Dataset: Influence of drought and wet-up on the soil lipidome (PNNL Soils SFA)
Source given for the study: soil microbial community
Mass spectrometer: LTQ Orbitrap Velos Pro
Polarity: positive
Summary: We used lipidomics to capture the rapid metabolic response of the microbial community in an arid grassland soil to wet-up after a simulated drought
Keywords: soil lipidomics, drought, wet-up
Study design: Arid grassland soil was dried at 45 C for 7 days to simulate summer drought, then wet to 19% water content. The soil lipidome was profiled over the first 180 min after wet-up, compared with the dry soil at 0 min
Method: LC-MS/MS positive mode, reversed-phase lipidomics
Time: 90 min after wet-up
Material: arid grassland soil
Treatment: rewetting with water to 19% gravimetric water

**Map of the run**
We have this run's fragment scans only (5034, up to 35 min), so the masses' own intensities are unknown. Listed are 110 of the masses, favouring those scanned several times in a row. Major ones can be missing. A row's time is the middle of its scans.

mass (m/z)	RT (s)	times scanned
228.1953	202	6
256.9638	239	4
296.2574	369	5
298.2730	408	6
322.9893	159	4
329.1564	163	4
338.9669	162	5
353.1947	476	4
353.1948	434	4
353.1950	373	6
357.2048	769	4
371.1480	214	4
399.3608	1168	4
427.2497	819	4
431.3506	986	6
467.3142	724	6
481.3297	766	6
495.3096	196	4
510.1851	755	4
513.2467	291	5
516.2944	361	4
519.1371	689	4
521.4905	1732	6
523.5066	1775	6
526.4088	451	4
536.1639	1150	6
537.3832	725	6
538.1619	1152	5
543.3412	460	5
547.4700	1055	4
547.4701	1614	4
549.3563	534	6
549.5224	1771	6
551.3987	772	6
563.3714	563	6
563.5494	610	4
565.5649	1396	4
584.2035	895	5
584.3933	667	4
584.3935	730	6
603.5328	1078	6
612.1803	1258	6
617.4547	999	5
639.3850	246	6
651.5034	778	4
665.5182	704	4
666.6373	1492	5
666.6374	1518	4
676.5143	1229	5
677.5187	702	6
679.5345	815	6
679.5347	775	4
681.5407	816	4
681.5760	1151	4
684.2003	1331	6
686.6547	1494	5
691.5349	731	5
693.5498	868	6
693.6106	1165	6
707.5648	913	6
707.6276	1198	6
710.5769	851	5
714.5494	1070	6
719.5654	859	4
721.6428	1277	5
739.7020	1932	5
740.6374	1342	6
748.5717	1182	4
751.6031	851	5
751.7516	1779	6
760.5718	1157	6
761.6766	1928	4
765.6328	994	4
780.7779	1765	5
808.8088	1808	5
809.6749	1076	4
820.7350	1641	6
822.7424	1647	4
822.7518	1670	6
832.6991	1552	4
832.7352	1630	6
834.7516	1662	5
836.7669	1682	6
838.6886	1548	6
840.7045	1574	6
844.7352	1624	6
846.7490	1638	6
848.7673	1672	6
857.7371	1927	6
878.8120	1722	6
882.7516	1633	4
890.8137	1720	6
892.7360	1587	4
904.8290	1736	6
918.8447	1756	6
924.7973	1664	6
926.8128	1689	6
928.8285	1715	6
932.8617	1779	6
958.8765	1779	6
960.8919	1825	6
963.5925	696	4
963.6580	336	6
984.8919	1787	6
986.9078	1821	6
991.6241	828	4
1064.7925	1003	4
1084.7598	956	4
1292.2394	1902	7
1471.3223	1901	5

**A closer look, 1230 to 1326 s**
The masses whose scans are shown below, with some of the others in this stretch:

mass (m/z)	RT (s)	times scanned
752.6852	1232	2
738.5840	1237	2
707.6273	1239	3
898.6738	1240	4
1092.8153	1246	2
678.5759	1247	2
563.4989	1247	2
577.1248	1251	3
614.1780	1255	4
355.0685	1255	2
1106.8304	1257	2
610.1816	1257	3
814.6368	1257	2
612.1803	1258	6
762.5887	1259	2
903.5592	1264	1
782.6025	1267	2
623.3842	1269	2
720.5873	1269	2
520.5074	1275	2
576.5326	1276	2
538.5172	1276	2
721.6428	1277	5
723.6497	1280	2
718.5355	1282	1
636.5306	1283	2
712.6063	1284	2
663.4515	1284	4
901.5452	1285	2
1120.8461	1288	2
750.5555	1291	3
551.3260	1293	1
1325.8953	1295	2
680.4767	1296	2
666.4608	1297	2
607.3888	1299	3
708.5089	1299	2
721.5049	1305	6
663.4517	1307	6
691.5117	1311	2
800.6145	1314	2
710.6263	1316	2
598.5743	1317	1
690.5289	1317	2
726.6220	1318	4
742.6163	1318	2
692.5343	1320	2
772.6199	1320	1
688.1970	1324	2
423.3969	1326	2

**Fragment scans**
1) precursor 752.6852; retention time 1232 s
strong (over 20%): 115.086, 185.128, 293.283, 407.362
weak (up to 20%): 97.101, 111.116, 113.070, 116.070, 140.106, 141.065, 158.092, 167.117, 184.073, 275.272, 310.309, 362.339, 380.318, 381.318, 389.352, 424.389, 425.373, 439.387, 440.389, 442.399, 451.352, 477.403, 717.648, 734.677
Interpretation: Small ions: 141.065 C6H9N2O2+, 115.086 C5H11N2O+. Ranked ion formulas (unconfirmed): C45H90N3O5+, score 0.43. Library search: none.

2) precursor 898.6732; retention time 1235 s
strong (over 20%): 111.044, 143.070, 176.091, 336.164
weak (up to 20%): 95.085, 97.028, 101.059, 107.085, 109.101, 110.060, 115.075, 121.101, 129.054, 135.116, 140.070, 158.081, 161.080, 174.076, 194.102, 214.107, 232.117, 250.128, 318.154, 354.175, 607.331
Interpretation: Small ions: 158.081 C7H12NO3+, 143.070 C7H11O3+, 140.070 C7H10NO2+, 129.054 C6H9O3+, 111.044 C6H7O2+. No confident formula. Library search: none.

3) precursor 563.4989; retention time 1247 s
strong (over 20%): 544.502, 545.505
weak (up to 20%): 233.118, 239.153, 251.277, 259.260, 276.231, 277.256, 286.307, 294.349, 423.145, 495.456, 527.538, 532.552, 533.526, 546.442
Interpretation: The ion is C36H67O4+. This scan alone may not settle the call. Much of the strong signal is not assigned to this ion.

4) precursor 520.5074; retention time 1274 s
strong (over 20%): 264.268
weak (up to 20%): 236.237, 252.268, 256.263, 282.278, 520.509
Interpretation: The ion is C34H66NO2+.
Fragment ions:
- m/z 520.509 precursor
- m/z 282.278 C18H36NO+
- m/z 264.268 C18H34N+
- m/z 252.268 C17H34N+
- m/z 236.237 C16H30N+

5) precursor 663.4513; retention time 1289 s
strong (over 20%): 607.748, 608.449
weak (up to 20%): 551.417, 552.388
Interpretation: The ion is C42H64O4P+. This scan alone may not settle the call. Much of the strong signal is not assigned to this ion.

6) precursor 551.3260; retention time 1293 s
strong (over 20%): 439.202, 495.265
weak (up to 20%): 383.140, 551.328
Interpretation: Likely formula C34H47O4P ([M+H]+, ion C34H48O4P+).
Possible structures for C34H47O4P [M+H]+ (probability):
- 28% bis(2,4-ditert-butylphenyl) phenyl phosphate, CC(C)(C)c1ccc(OP(=O)(Oc2ccccc2)Oc2ccc(C(C)(C)C)cc2C(C)(C)C)c(C(C)(C)C)c1
- 3% CC(C)(C)c1ccc(OP(=O)(Oc2ccc(C(C)(C)C)cc2)Oc2ccc(C(C)(C)C)cc2C(C)(C)C)cc1 (in silico)
- 69% none of these
Fragment ions:
- m/z 551.328 precursor
- m/z 495.265 C30H40O4P+
- m/z 439.202 C26H32O4P+
- m/z 383.140 C22H24O4P+

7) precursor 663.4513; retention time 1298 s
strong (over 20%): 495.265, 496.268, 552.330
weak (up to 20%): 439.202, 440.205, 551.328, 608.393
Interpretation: The ion is C42H64O4P+. Much of the strong signal is not assigned to this ion.

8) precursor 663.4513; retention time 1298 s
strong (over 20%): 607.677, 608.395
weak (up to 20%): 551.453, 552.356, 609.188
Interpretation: Tentative composition C42H64O4P+. This scan alone may not settle the call.
Possible structures for C42H63O4P [M+H]+ (probability):
- 20% Tris(2,4-di-tert-butylphenyl)phosphate, CC(C)(C)c1ccc(OP(=O)(Oc2ccc(C(C)(C)C)cc2C(C)(C)C)Oc2ccc(C(C)(C)C)cc2C(C)(C)C)c(C(C)(C)C)c1
- 80% none of these
Fragment ions:
- m/z 608.395 C38H57O4P+•

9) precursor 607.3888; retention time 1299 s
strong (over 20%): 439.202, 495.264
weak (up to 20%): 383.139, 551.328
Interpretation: Likely formula C38H55O4P ([M+H]+, ion C38H56O4P+).
Possible structures for C38H55O4P [M+H]+ (probability):
- 16% CC(C)(C)c1ccc(OP(=O)(Oc2ccc(C(C)(C)C)cc2C(C)(C)C)Oc2ccc(C(C)(C)C)cc2C(C)(C)C)cc1 (in silico)
- 4% (2-tert-butylphenyl) bis(2,4-ditert-butylphenyl) phosphate, CC(C)(C)c1ccc(OP(=O)(Oc2ccccc2C(C)(C)C)Oc2ccc(C(C)(C)C)cc2C(C)(C)C)c(C(C)(C)C)c1
- 80% none of these
Fragment ions:
- m/z 551.328 C34H48O4P+
- m/z 495.264 C30H40O4P+
- m/z 439.202 C26H32O4P+
- m/z 383.139 C22H24O4P+

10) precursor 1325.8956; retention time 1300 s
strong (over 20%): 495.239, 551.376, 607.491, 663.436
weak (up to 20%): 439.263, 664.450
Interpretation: Tentative composition C84H127O8P2+. This ion alone may not settle the call. Much of the strong signal is not assigned to this ion.

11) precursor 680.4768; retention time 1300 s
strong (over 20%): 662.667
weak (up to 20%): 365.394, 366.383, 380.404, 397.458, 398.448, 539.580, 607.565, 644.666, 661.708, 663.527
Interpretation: Tentative composition C42H67NO4P+. This ion alone may not settle the call. Much of the strong signal is not assigned to this ion.

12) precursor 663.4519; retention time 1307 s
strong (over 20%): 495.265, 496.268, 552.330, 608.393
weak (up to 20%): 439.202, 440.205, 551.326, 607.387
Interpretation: The ion is C42H64O4P+. Much of the strong signal is not assigned to this ion.

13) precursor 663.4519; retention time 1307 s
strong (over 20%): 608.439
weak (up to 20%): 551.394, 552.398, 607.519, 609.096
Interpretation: The ion is C42H64O4P+. This scan alone may not settle the call.

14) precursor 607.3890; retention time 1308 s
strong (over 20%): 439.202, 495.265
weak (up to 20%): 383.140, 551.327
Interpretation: Likely formula C38H55O4P ([M+H]+, ion C38H56O4P+).
Possible structures for C38H55O4P [M+H]+ (probability):
- 16% CC(C)(C)c1ccc(OP(=O)(Oc2ccc(C(C)(C)C)cc2C(C)(C)C)Oc2ccc(C(C)(C)C)cc2C(C)(C)C)cc1 (in silico)
- 4% (2-tert-butylphenyl) bis(2,4-ditert-butylphenyl) phosphate, CC(C)(C)c1ccc(OP(=O)(Oc2ccccc2C(C)(C)C)Oc2ccc(C(C)(C)C)cc2C(C)(C)C)c(C(C)(C)C)c1
- 80% none of these
Fragment ions:
- m/z 551.327 C34H48O4P+
- m/z 495.265 C30H40O4P+
- m/z 439.202 C26H32O4P+
- m/z 383.140 C22H24O4P+

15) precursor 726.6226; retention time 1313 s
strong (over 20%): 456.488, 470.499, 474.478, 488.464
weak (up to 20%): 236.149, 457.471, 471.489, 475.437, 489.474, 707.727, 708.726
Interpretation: Likely formula C43H83NO7 ([M+H]+, ion C43H84NO7+). This scan alone may not settle the call.
Fragment ions:
- m/z 488.464 C29H62NO4+

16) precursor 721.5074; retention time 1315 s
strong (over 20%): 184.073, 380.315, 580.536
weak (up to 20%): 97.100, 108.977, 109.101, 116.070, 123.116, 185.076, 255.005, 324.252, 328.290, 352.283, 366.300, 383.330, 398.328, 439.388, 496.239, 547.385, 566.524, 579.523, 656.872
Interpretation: Small ions: 116.070 C5H10NO2+, 109.101 C8H13+. No confident formula. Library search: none.

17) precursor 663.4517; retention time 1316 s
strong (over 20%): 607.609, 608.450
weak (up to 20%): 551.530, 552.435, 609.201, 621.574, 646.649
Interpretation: The ion is C42H64O4P+. This scan alone may not settle the call. Much of the strong signal is not assigned to this ion.

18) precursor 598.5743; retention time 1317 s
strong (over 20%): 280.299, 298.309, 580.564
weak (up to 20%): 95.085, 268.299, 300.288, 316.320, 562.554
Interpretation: A weak lead: Cer 37:0;O3, C37H75NO4, [M+H]+.
Fragment ions:
- m/z 580.564 C37H74NO3+
- m/z 562.554 C37H72NO2+
- m/z 300.288 C18H38NO2+
- m/z 298.309 C19H40NO+
- m/z 280.299 C19H38N+

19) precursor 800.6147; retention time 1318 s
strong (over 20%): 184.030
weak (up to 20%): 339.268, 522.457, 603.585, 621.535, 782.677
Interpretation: Tentative composition C45H87NO8P+. This scan alone may not settle the call.
Fragment ions:
- m/z 621.535 C39H74O3P+
- m/z 339.268 C24H35O+

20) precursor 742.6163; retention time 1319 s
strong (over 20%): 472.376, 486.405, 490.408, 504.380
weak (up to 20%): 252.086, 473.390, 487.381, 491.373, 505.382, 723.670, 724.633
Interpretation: The ion is C43H84NO8+. This scan alone may not settle the call. Much of the strong signal is not assigned to this ion.

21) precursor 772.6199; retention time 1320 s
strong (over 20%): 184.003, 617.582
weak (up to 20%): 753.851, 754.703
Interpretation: Tentative composition C44H87NO7P+. This scan alone may not settle the call.

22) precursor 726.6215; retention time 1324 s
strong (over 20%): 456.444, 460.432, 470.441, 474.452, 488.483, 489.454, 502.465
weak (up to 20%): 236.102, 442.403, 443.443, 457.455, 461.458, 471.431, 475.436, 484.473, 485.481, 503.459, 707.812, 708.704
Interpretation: Likely formula C43H83NO7 ([M+H]+, ion C43H84NO7+). Likely class: Glycerolipids. This scan alone may not settle the call.
Fragment ions:
- m/z 489.454 C32H59NO2+•
- m/z 488.483 C33H62NO+
- m/z 484.473 C30H62NO3+
- m/z 475.436 C28H59O5+
- m/z 474.452 C28H60NO4+

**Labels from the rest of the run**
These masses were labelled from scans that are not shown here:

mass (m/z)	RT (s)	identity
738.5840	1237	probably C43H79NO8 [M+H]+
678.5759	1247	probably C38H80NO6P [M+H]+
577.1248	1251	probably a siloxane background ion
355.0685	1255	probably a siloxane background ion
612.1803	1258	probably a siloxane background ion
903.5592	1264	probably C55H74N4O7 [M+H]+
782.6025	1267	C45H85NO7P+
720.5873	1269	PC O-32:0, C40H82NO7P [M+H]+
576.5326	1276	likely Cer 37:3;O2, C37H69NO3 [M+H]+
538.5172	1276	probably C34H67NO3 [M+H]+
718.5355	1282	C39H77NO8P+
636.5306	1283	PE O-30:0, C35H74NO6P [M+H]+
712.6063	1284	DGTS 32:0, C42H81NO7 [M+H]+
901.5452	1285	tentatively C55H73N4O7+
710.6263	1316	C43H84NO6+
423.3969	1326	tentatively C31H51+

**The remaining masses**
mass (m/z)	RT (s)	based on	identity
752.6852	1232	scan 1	unknown
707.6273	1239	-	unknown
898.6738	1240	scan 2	unknown
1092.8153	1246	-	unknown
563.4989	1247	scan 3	probably C36H67O4+ (the spectrum may be mixed)
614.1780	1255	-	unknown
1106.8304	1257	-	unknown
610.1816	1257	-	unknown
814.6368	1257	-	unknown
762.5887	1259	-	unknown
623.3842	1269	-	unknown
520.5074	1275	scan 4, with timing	probably [M+H-H2O]+ of the molecule that gives 538.5172 (C34H67NO3)
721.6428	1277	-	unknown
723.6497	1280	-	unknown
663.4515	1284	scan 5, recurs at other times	probably C42H64O4P+ (the spectrum may be mixed) (perhaps background, or a peak's tail)
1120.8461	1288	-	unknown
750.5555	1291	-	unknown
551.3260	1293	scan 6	probably C34H47O4P [M+H]+
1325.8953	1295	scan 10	tentatively C84H127O8P2+ (the spectrum may be mixed)
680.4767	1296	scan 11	tentatively C42H67NO4P+ (the spectrum may be mixed)
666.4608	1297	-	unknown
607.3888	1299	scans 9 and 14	probably C38H55O4P [M+H]+
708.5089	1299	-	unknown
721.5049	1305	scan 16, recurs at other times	unknown (perhaps background, or a peak's tail)
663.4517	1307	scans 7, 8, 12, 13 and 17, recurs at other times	probably C42H64O4P+ (the spectrum may be mixed) (perhaps background, or a peak's tail)
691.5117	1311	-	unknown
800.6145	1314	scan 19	tentatively C45H87NO8P+
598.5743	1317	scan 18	tentatively Cer 37:0;O3, C37H75NO4 [M+H]+
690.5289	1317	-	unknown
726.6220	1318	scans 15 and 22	probably C43H83NO7 [M+H]+
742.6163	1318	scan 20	probably C43H84NO8+ (the spectrum may be mixed)
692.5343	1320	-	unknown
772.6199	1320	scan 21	tentatively C44H87NO7P+
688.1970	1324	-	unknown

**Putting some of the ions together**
- At 1276 s, 2 masses probably come from one molecule, C34H67NO3: 538.5172 [M+H]+ and 520.5074 [M+H-H2O]+.